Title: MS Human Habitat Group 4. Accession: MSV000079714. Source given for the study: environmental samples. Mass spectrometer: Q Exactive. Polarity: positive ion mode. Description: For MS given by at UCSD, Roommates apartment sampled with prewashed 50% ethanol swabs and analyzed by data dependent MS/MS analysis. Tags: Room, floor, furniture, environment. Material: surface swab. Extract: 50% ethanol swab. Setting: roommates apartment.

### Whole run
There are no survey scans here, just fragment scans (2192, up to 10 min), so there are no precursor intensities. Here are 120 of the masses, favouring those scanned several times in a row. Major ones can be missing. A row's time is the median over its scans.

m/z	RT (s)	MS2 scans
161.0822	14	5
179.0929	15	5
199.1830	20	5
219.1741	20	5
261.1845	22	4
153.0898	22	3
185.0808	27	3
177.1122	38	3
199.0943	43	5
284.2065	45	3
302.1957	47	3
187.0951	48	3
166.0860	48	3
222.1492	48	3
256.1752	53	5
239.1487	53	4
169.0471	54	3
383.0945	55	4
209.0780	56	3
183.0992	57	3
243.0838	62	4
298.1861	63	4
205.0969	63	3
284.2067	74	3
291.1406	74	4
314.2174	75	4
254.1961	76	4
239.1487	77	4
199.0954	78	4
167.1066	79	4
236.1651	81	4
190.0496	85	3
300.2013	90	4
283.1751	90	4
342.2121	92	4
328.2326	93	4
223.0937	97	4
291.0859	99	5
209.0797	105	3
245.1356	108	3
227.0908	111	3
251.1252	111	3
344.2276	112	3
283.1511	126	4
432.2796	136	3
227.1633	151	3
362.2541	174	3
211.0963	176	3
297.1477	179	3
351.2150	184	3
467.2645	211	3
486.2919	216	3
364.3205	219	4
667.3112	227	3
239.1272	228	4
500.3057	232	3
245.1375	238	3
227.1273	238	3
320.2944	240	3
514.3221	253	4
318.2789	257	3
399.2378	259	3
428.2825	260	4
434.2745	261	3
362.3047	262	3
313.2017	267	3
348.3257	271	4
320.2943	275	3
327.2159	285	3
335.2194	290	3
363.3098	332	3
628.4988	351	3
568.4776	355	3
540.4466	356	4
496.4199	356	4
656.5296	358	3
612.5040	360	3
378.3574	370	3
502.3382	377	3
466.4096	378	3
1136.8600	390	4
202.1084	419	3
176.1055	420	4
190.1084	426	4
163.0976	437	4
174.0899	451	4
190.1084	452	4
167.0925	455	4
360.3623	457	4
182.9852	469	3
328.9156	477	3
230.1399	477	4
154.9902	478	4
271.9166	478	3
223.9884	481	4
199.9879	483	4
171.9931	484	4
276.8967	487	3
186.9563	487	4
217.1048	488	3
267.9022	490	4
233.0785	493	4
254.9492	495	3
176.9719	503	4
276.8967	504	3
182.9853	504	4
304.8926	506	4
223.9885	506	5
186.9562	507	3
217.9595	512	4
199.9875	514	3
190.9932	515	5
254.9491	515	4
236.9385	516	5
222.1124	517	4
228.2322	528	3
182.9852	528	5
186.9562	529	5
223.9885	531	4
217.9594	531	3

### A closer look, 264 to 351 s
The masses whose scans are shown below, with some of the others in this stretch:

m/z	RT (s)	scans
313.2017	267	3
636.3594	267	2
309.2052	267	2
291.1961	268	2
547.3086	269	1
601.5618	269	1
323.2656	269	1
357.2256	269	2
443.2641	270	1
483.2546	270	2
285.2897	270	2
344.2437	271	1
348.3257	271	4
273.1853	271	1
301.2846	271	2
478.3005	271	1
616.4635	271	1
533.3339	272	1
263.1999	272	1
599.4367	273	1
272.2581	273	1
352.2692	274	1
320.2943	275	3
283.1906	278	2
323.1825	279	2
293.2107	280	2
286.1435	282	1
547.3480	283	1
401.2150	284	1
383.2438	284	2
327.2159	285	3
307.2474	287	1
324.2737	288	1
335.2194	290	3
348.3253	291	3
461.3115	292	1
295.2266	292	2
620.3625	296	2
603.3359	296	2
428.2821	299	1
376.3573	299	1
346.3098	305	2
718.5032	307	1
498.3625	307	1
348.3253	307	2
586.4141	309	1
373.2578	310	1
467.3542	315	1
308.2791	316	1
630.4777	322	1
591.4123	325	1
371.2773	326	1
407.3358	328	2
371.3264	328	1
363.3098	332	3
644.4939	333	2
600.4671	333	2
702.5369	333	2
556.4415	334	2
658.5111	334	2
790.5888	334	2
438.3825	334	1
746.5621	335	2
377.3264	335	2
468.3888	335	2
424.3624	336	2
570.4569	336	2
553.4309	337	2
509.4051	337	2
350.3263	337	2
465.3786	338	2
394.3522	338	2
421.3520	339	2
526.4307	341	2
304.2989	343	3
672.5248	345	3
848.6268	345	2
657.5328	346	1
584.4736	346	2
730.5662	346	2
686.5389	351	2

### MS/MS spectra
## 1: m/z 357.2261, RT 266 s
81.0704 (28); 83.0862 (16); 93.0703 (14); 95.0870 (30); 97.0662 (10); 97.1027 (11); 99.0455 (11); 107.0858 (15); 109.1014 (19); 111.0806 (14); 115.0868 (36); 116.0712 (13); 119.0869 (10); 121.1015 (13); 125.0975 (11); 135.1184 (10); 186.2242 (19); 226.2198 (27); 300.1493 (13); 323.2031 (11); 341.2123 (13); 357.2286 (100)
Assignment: Tentative composition C19H33O6+. Another ion of the same compound would help confirm this.

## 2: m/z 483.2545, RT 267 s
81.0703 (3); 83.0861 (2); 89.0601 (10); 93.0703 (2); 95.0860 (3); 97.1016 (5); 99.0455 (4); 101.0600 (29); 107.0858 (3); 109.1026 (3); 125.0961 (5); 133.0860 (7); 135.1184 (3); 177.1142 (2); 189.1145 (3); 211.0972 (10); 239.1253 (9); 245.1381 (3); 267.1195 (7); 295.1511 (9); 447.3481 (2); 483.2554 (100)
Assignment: Likely formula C23H40O9 ([M+Na]+, ion C23H40NaO9+). Another ion of the same compound would help confirm this.
Annotated peaks: 81.0703 C6H9+ | 83.0861 C6H11+ | 89.0601 C4H9O2+ | 93.0703 C7H9+ | 95.0860 C7H11+ | 97.1016 C7H13+ | 101.0600 C5H9O2+ | 107.0858 C8H11+ | 125.0961 C8H13O+ | 211.0972 C11H15O4+ | 239.1253 C11H20NaO4+ | 245.1381 C12H21O5+ | 267.1195 C12H20NaO5+ | 295.1511 C14H24NaO5+ | 483.2554 C23H40NaO9+ (precursor)

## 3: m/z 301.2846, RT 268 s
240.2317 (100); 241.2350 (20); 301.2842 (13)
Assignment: [M+H]+ of C17H36N2O2; probably lauramidopropyl dimethylamine oxide, CCCCCCCCCCCC(=O)NCCC[N+](C)(C)[O-] or a near isomer.
Annotated peaks: 240.2317 C15H30NO+ loss of C2H7NO | 301.2842 C17H37N2O2+ (precursor)

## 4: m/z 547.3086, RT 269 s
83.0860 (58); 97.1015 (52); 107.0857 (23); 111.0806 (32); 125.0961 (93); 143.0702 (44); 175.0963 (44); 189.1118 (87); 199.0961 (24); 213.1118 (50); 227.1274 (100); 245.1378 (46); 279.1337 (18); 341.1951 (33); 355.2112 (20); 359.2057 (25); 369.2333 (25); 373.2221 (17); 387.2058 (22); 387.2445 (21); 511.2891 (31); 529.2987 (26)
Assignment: Tentative composition C27H47O11+.
Annotated peaks: 83.0860 C6H11+ | 97.1015 C7H13+ | 107.0857 C8H11+ | 111.0806 C7H11O+ | 125.0961 C8H13O+ | 143.0702 C7H11O3+ | 175.0963 C8H15O4+ | 189.1118 C9H17O4+ | 199.0961 C10H15O4+ | 213.1118 C11H17O4+ | 227.1274 C12H19O4+ | 245.1378 C12H21O5+ | 341.1951 C18H29O6+ | 355.2112 C19H31O6+ | 359.2057 C18H31O7+ | 373.2221 C19H33O7+ | 511.2891 C27H43O9+ loss of 2 H2O

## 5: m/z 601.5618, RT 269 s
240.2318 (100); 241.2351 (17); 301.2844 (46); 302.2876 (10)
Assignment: Comes out with scan 3, and together they fit one molecule, C17H36N2O2, as [M+H]+ there and [2M+H]+ here. That would make the ion C34H73N4O4+.
Annotated peaks: 240.2318 C15H30NO+ | 301.2844 C17H37N2O2+

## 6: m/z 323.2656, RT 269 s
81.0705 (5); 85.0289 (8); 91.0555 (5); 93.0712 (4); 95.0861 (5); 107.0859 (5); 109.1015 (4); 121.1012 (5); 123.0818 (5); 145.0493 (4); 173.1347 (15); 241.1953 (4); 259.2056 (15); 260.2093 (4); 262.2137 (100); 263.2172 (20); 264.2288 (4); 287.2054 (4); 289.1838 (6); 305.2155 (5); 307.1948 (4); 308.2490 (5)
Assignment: Elutes with scan 3, and the two masses fit one molecule, C17H36N2O2, as [M+H]+ there and [M+Na]+ here. [M+Na]+ of C17H36N2O2; probably lauramidopropyl dimethylamine oxide, CCCCCCCCCCCC(=O)NCCC[N+](C)(C)[O-] or a near isomer. Another ion of the same compound would help confirm this.
Annotated peaks: 81.0705 C6H9+ | 85.0289 C4H5O2+ | 95.0861 C7H11+ | 107.0859 C8H11+ | 109.1015 C8H13+ | 121.1012 C9H13+ | 262.2137 C15H29NNaO+ loss of C2H7NO

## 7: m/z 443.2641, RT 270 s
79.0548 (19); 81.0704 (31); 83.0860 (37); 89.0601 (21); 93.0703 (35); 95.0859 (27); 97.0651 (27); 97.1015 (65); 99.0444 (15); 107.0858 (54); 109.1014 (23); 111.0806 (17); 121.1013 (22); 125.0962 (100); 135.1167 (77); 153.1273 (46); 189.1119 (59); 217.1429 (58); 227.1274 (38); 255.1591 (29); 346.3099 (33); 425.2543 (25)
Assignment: Mass differences fit H2O to 425.2543. Formula candidates: C23H39O8+ 0.88. Under C23H39O8+: fragment formulas: 425.2543 C23H37O7+, 255.1591 C14H23O4+, 227.1274 C12H19O4+, 217.1429 C11H21O4+, 189.1119 C9H17O4+, 153.1273 C10H17O+, 135.1167 C10H15+, 125.0962 C8H13O+, 121.1013 C9H13+, 111.0806 C7H11O+, 109.1014 C8H13+, 107.0858 C8H11+, 99.0444 C5H7O2+, 97.1015 C7H13+, 97.0651 C6H9O+, 95.0859 C7H11+, 93.0703 C7H9+, 89.0601 C4H9O2+, 83.0860 C6H11+, 81.0704 C6H9+, 79.0548 C6H7+. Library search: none. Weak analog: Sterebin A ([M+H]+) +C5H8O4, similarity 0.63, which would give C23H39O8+.

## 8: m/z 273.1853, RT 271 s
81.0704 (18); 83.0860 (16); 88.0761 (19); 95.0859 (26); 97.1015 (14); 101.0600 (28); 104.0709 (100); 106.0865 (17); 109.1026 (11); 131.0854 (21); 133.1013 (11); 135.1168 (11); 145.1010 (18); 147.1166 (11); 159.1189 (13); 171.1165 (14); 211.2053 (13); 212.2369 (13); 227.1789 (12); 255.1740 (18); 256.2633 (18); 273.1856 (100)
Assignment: The ion is C18H25O2+. Possibly formed in the source.
Annotated peaks: 81.0704 C6H9+ | 83.0860 C6H11+ | 95.0859 C7H11+ | 97.1015 C7H13+ | 101.0600 C5H9O2+ | 131.0854 C10H11+ | 135.1168 C10H15+ | 145.1010 C11H13+ | 147.1166 C11H15+ | 171.1165 C13H15+ | 227.1789 C17H23+ loss of CH2O2 | 255.1740 C18H23O+ loss of H2O | 273.1856 C18H25O2+ (precursor)

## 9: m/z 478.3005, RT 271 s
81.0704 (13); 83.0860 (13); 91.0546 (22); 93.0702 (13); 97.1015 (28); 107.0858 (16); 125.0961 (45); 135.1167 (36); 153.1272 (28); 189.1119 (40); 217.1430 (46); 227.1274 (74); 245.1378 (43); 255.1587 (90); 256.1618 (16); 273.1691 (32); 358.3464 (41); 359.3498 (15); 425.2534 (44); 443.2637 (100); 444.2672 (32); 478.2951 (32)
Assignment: Elutes with scan 2, and together they fit one molecule, C23H40O9, as [M+Na]+ there and [M+NH4]+ here. The ion is then C23H44NO9+.
Annotated peaks: 81.0704 C6H9+ | 83.0860 C6H11+ | 91.0546 C7H7+ | 93.0702 C7H9+ | 97.1015 C7H13+ | 107.0858 C8H11+ | 125.0961 C8H13O+ | 135.1167 C10H15+ | 153.1272 C10H17O+ | 189.1119 C9H17O4+ | 217.1430 C11H21O4+ | 227.1274 C12H19O4+ | 245.1378 C12H21O5+ | 255.1587 C14H23O4+ | 273.1691 C14H25O5+ | 425.2534 C23H37O7+ loss of 2 H2O + NH3 | 443.2637 C23H39O8+ loss of H2O + NH3

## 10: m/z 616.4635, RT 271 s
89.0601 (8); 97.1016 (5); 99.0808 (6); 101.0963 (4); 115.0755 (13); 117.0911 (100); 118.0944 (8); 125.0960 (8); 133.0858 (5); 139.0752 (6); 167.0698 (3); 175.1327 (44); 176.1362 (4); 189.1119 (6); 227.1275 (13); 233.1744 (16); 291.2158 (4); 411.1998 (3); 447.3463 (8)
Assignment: [M+NH4]+ of C30H62O11; best candidate, uncertain: PPG (10), CC(O)COC(C)COC(C)COC(C)COC(C)COC(C)COC(C)COC(C)COC(C)COC(C)CO.
Annotated peaks: 89.0601 C4H9O2+ | 97.1016 C7H13+ | 99.0808 C6H11O+ | 115.0755 C6H11O2+ | 117.0911 C6H13O2+ | 125.0960 C8H13O+ | 139.0752 C8H11O2+ | 175.1327 C9H19O3+ | 189.1119 C9H17O4+ | 227.1275 C12H19O4+ | 233.1744 C12H25O4+
Possible structures for C30H62O11 [M+NH4]+ (probability): PPG (10), CC(O)COC(C)COC(C)COC(C)COC(C)COC(C)COC(C)COC(C)COC(C)COC(C)CO 0.66 | CC(O)COC(C)COC(C)COC(C)COC(C)COCC(C)OCC(C)OCC(C)OCC(C)OCC(C)O 0.07 | not listed 0.27

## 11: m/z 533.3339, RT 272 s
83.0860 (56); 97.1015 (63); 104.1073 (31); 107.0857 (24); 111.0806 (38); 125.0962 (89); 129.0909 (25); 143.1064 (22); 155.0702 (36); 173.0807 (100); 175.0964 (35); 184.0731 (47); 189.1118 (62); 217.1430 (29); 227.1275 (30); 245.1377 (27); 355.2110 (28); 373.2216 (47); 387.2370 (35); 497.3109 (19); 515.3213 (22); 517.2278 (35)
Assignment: Small ions: 155.0702 C8H11O3+, 129.0909 C7H13O2+, 125.0962 C8H13O+, 111.0806 C7H11O+, 107.0857 C8H11+, 104.1073 C5H14NO+, 97.1015 C7H13+, 83.0860 C6H11+. Formula candidates: C26H50N2O7P+ 0.31; C28H45N4O6+ 0.12; C31H46N2NaO4+ 0.09. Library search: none.

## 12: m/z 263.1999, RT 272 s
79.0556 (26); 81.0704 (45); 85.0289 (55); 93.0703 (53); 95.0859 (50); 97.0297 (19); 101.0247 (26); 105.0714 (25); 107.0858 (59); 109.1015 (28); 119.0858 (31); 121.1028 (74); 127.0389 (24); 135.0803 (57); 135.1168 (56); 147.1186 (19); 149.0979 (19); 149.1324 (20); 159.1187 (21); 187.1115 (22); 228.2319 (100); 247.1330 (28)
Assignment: Small ions: 149.1324 C11H17+, 135.1168 C10H15+, 135.0803 C9H11O+, 119.0858 C9H11+, 109.1015 C8H13+, 107.0858 C8H11+, 95.0859 C7H11+, 93.0703 C7H9+, 85.0289 C4H5O2+, 81.0704 C6H9+. Formula: undetermined. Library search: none.

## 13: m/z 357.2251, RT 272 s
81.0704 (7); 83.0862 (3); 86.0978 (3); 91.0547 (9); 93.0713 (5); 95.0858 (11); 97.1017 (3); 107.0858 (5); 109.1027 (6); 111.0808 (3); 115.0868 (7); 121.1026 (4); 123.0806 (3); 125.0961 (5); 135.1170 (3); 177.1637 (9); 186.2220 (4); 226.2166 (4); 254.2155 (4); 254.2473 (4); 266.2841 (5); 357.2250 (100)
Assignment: Small ions: 135.1170 C10H15+, 125.0961 C8H13O+, 123.0806 C8H11O+, 115.0868 C5H11N2O+, 111.0808 C7H11O+, 107.0858 C8H11+, 97.1017 C7H13+, 95.0858 C7H11+, 91.0547 C7H7+, 83.0862 C6H11+, 81.0704 C6H9+. Formula: undetermined. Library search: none.

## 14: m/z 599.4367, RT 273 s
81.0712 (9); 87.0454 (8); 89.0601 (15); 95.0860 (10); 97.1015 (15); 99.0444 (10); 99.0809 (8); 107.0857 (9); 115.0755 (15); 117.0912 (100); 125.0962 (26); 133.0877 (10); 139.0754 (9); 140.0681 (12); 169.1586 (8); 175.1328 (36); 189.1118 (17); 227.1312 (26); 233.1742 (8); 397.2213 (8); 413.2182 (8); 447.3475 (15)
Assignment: Comes out with scan 10, and the two masses fit one molecule, C30H62O11, as [M+NH4]+ there and [M+H]+ here. That would make the ion C30H63O11+.
Annotated peaks: 89.0601 C4H9O2+ | 95.0860 C7H11+ | 97.1015 C7H13+ | 99.0444 C5H7O2+ | 99.0809 C6H11O+ | 107.0857 C8H11+ | 115.0755 C6H11O2+ | 117.0912 C6H13O2+ | 125.0962 C8H13O+ | 139.0754 C8H11O2+ | 169.1586 C11H21O+ | 175.1328 C9H19O3+ | 189.1118 C9H17O4+ | 233.1742 C12H25O4+

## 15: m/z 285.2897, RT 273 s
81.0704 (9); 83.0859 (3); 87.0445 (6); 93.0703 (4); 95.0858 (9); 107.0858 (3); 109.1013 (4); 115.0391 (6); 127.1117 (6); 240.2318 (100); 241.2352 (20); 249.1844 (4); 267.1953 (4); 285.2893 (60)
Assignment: [M+H]+ of C17H36N2O; probably N-[3-(Dimethylamino)propyl]dodecanamide, CCCCCCCCCCCC(=O)NCCCN(C)C or a near isomer.
Annotated peaks: 81.0704 C6H9+ | 95.0858 C7H11+ | 109.1013 C8H13+ | 127.1117 C8H15O+ | 240.2318 C15H30NO+ loss of C2H7N | 285.2893 C17H37N2O+ (precursor)

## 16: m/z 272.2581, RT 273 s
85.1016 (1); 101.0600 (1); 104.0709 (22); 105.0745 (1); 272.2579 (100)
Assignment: [M+H]+ of C16H33NO2; probably 2-(Dodecyldimethylammonio)acetate, CCCCCCCCCCCC[N+](C)(C)CC(=O)[O-] or a near isomer.
Annotated peaks: 85.1016 C6H13+ | 104.0709 C4H10NO2+ | 272.2579 C16H34NO2+ (precursor)

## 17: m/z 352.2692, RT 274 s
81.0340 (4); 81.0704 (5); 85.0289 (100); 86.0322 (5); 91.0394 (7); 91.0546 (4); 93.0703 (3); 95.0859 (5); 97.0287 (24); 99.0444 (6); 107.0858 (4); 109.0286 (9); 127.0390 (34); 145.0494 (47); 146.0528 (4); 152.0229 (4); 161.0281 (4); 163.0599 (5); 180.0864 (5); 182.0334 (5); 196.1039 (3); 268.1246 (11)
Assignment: [M+NH4]+ of C17H34O6; a weak lead is 2-(hydroxymethyl)-6-undecoxyoxane-3,4,5-triol, CCCCCCCCCCCOC1OC(CO)C(O)C(O)C1O or something close to it.
Annotated peaks: 81.0704 C6H9+ | 85.0289 C4H5O2+ | 91.0394 C3H7O3+ | 95.0859 C7H11+ | 97.0287 C5H5O2+ | 99.0444 C5H7O2+ | 109.0286 C6H5O2+ | 127.0390 C6H7O3+ | 145.0494 C6H9O4+ | 163.0599 C6H11O5+ | 180.0864 C6H14NO5+
Possible structures for C17H34O6 [M+NH4]+ (probability): 2-(hydroxymethyl)-6-undecoxyoxane-3,4,5-triol, CCCCCCCCCCCOC1OC(CO)C(O)C(O)C1O 0.33 | not listed 0.67

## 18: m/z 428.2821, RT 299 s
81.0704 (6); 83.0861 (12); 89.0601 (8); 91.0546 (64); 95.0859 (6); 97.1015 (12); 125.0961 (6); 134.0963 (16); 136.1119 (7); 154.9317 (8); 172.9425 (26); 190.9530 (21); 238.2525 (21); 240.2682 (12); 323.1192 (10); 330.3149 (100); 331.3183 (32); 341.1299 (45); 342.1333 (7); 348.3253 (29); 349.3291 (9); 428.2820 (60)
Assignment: Mass differences fit SO3 to 348.3253. Small ions: 136.1119 C9H14N+, 134.0963 C9H12N+, 125.0961 C8H13O+, 97.1015 C7H13+, 95.0859 C7H11+, 91.0546 C7H7+, 89.0601 C4H9O2+, 83.0861 C6H11+, 81.0704 C6H9+. Formula: undetermined. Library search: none.

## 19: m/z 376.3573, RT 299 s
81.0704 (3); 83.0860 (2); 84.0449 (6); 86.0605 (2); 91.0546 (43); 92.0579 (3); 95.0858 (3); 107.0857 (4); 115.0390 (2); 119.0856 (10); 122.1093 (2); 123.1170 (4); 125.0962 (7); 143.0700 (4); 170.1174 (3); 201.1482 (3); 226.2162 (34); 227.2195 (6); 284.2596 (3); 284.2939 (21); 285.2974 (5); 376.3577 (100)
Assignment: Tentative composition C25H46NO+.
Annotated peaks: 81.0704 C6H9+ | 83.0860 C6H11+ | 84.0449 C4H6NO+ | 86.0605 C4H8NO+ | 91.0546 C7H7+ | 95.0858 C7H11+ | 107.0857 C8H11+ | 119.0856 C9H11+ | 123.1170 C9H15+ | 125.0962 C8H13O+ | 226.2162 C14H28NO+ | 284.2939 C18H38NO+ loss of C7H8 | 376.3577 C25H46NO+ (precursor)

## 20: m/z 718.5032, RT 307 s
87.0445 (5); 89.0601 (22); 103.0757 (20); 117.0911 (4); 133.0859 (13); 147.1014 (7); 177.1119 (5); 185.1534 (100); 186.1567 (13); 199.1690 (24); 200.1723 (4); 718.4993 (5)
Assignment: Small ions: 103.0757 C5H11O2+, 89.0601 C4H9O2+, 87.0445 C4H7O2+. Formula candidates: C38H73NO9P+ 0.11. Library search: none.

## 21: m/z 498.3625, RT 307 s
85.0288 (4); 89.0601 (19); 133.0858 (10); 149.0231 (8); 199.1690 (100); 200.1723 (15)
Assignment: [M+NH4]+ of C24H48O9, probably CCCCCCCCCC(=O)OCCOCCOCCOCCOCCOCCOCCO.
Annotated peaks: 89.0601 C4H9O2+ (*CCOCCO) | 149.0231 C8H5O3+ | 199.1690 C12H23O2+ (*CCOC(=O)CCCCCCCCC)
Possible structures for C24H48O9 [M+NH4]+ (probability): CCCCCCCCCC(=O)OCCOCCOCCOCCOCCOCCOCCO 0.70 | not listed 0.30

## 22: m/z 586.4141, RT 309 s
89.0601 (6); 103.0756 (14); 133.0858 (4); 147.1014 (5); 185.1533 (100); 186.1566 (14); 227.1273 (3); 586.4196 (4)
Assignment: [M+NH4]+ of C28H56O11, probably CCCCCCCCC(=O)OCCOCCOCCOCCOCCOCCOCCOCCOCCOC.
Annotated peaks: 89.0601 C4H9O2+ (*COCCOC) | 103.0756 C5H11O2+ (*CCOCCOC) | 147.1014 C7H15O3+ (*CCOCCOCCOC) | 185.1533 C11H21O2+ (*CCOC(=O)CCCCCCCC) | 586.4196 C28H60NO11+ (precursor)
Possible structures for C28H56O11 [M+NH4]+ (probability): CCCCCCCCC(=O)OCCOCCOCCOCCOCCOCCOCCOCCOCCOC 0.74 | not listed 0.26

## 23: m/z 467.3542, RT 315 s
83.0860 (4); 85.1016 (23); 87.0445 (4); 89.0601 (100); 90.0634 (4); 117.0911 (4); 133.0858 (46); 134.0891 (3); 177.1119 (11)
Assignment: Small ions: 89.0601 C4H9O2+, 85.1016 C6H13+. Formula: undetermined. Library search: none.

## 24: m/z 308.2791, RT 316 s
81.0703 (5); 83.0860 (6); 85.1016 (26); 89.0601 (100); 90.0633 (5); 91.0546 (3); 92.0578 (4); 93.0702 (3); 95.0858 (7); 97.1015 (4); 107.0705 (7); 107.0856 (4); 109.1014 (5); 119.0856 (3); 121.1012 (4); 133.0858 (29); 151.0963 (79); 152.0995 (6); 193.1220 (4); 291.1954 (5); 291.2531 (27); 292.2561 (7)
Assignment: [M+NH4]+ of C16H34O4; a weak lead is 2-[2-(2-decoxyethoxy)ethoxy]ethanol, CCCCCCCCCCOCCOCCOCCO or something close to it.
Annotated peaks: 81.0703 C6H9+ | 83.0860 C6H11+ | 85.1016 C6H13+ | 95.0858 C7H11+ | 107.0705 C4H11O3+ | 109.1014 C8H13+ | 151.0963 C6H15O4+ | 291.2531 C16H35O4+ loss of NH3

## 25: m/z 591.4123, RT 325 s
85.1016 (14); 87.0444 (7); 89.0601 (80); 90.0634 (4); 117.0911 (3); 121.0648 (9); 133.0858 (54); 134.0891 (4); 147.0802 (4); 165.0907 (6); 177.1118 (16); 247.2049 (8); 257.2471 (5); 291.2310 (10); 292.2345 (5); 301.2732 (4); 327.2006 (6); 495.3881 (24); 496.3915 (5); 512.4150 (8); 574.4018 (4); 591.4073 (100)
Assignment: Small ions: 121.0648 C8H9O+, 89.0601 C4H9O2+, 87.0444 C4H7O2+, 85.1016 C6H13+. Formula: undetermined. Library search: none.

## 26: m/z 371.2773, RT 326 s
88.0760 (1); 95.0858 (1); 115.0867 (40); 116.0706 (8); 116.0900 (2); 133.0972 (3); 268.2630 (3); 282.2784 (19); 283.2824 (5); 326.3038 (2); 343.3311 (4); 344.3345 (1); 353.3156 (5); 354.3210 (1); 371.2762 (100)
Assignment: The ion is C19H40NaO5+. Another ion of the same compound would help confirm this.

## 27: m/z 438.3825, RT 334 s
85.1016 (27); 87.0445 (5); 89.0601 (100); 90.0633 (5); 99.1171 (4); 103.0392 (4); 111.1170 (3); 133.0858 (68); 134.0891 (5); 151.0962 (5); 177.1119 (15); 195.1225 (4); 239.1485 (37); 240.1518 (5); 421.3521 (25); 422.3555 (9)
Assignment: Small ions: 89.0601 C4H9O2+, 85.1016 C6H13+. Formula: undetermined. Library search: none.

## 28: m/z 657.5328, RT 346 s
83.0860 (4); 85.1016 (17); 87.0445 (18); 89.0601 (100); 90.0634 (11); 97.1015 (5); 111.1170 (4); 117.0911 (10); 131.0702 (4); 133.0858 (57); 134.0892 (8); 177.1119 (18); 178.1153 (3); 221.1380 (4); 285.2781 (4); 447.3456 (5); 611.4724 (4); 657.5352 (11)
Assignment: Likely formula C34H70O10 ([M+NH4]+, ion C34H74NO10+). The selected precursor is its M+1 isotope peak.

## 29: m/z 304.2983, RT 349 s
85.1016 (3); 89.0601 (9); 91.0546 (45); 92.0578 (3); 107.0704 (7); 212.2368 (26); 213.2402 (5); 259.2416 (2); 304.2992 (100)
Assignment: [M]+ of C21H38N; a weak lead is Benzododecinium, CCCCCCCCCCCC[N+](C)(C)Cc1ccccc1 or something close to it.
Annotated peaks: 85.1016 C6H13+ | 91.0546 C7H7+ | 212.2368 C14H30N+ loss of C7H8 | 259.2416 C19H31+ loss of C2H7N | 304.2992 C21H38N+ (precursor)

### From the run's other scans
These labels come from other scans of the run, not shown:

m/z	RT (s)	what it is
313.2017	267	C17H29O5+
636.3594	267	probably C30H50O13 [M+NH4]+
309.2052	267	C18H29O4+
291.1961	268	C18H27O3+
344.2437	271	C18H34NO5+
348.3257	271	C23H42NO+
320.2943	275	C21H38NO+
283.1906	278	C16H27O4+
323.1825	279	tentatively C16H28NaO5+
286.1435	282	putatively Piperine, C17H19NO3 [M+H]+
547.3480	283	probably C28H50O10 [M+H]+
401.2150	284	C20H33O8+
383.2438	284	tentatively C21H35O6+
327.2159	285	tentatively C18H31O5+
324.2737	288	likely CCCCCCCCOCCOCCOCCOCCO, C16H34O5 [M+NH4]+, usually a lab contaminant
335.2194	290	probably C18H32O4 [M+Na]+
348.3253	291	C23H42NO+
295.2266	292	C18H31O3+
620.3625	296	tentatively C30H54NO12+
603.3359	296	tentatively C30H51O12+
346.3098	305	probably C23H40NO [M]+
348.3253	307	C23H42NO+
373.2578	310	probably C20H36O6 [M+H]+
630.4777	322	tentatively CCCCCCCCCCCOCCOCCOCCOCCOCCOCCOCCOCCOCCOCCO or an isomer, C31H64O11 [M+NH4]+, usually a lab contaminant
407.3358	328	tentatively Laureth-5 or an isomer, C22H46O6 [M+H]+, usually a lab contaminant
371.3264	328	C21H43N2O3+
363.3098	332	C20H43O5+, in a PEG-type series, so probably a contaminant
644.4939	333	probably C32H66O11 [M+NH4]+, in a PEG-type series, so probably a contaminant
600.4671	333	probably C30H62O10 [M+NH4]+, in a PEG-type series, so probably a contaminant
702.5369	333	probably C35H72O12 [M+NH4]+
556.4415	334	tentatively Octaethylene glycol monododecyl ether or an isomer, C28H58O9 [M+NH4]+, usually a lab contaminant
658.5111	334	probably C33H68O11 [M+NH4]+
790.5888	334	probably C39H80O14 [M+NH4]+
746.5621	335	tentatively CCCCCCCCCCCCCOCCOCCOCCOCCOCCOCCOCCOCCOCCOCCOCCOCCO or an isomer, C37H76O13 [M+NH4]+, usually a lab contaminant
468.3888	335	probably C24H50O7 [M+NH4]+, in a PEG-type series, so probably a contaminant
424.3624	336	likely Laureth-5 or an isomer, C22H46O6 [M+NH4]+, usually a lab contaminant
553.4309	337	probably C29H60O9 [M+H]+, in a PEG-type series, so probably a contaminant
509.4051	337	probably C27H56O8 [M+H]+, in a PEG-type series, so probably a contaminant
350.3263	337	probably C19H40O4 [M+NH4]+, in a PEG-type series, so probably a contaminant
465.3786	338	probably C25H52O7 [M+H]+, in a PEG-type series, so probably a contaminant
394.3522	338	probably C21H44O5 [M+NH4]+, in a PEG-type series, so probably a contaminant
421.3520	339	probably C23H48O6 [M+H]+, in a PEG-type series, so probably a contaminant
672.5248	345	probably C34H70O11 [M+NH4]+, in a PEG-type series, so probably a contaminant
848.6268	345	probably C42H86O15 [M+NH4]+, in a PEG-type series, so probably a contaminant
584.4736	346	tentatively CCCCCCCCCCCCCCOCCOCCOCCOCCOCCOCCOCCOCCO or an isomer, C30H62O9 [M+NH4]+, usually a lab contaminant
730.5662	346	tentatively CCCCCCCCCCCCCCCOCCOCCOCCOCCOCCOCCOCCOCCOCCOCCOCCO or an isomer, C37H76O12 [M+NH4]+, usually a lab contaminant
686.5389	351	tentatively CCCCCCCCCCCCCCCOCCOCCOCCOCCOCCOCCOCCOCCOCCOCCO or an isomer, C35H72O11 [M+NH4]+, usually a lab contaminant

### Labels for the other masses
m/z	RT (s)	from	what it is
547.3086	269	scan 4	tentatively C27H47O11+
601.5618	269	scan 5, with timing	probably [2M+H]+ of the molecule that gives 301.2846 (likely lauramidopropyl dimethylamine oxide or an isomer), usually a lab contaminant
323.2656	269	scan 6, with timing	probably [M+Na]+ of the molecule that gives 301.2846 (likely lauramidopropyl dimethylamine oxide or an isomer), usually a lab contaminant
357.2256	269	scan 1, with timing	tentatively C19H33O6+, though it may just be [M+Na]+ of the molecule that gives 352.2692 (C17H34O6), usually a lab contaminant
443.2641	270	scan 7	unknown
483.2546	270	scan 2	probably C23H40O9 [M+Na]+
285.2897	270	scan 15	likely N-[3-(Dimethylamino)propyl]dodecanamide or an isomer, C17H36N2O [M+H]+, usually a lab contaminant
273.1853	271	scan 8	probably C18H25O2+
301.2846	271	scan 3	likely lauramidopropyl dimethylamine oxide or an isomer, C17H36N2O2 [M+H]+, usually a lab contaminant
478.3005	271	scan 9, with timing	probably [M+NH4]+ of the molecule that gives 483.2546 (C23H40O9)
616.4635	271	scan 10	tentatively PPG (10), C30H62O11 [M+NH4]+, usually a lab contaminant
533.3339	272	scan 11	unknown
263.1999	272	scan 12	unknown
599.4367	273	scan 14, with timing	probably [M+H]+ of the molecule that gives 616.4635 (tentatively PPG (10)), usually a lab contaminant
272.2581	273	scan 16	likely 2-(Dodecyldimethylammonio)acetate or an isomer, C16H33NO2 [M+H]+, usually a lab contaminant
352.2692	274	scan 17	tentatively 2-(hydroxymethyl)-6-undecoxyoxane-3,4,5-triol or an isomer, C17H34O6 [M+NH4]+, usually a lab contaminant
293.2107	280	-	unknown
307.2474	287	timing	probably [M+H]+ of the molecule that gives 324.2737 (likely CCCCCCCCOCCOCCOCCOCCO), usually a lab contaminant
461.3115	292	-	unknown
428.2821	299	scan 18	unknown
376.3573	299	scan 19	tentatively C25H46NO+
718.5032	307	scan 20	unknown
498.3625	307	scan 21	likely CCCCCCCCCC(=O)OCCOCCOCCOCCOCCOCCOCCO, C24H48O9 [M+NH4]+, usually a lab contaminant
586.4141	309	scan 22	likely CCCCCCCCC(=O)OCCOCCOCCOCCOCCOCCOCCOCCOCCOC, C28H56O11 [M+NH4]+, usually a lab contaminant
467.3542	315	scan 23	unknown
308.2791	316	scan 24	tentatively 2-[2-(2-decoxyethoxy)ethoxy]ethanol or an isomer, C16H34O4 [M+NH4]+, usually a lab contaminant
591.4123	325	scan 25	unknown
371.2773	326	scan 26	probably C19H40NaO5+
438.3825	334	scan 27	unknown
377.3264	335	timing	probably [M+H]+ of the molecule that gives 394.3522 (C21H44O5), in a PEG-type series, so probably a contaminant
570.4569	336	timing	probably [M+NH4]+ of the molecule that gives 553.4309 (C29H60O9), in a PEG-type series, so probably a contaminant
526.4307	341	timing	probably [M+NH4]+ of the molecule that gives 509.4051 (C27H56O8), in a PEG-type series, so probably a contaminant
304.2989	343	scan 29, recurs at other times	tentatively Benzododecinium or an isomer, C21H38N [M]+, usually a lab contaminant (perhaps background, or a peak's tail)
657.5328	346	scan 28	perhaps an isotope peak of C34H74NO10+

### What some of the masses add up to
- At 270 s, 2 masses probably come from one molecule, C23H40O9: 483.2546 [M+Na]+ and 478.3005 [M+NH4]+.
- At 271 s, 3 masses probably come from one molecule, likely lauramidopropyl dimethylamine oxide or an isomer (C17H36N2O2), usually a lab contaminant: 301.2846 [M+H]+, 323.2656 [M+Na]+ and 601.5618 [2M+H]+.
- At 271 s, 2 masses probably come from one molecule, tentatively PPG (10) (C30H62O11), usually a lab contaminant: 616.4635 [M+NH4]+ and 599.4367 [M+H]+.
- At 288 s, 2 masses probably come from one molecule, likely CCCCCCCCOCCOCCOCCOCCO (C16H34O5), usually a lab contaminant: 324.2737 [M+NH4]+ and 307.2474 [M+H]+.
- At 337 s, 2 masses probably come from one molecule, C29H60O9, in a PEG-type series, so probably a contaminant: 553.4309 [M+H]+ and 570.4569 [M+NH4]+.
- At 337 s, 2 masses probably come from one molecule, C27H56O8, in a PEG-type series, so probably a contaminant: 509.4051 [M+H]+ and 526.4307 [M+NH4]+.
- At 338 s, 2 masses probably come from one molecule, C21H44O5, in a PEG-type series, so probably a contaminant: 394.3522 [M+NH4]+ and 377.3264 [M+H]+.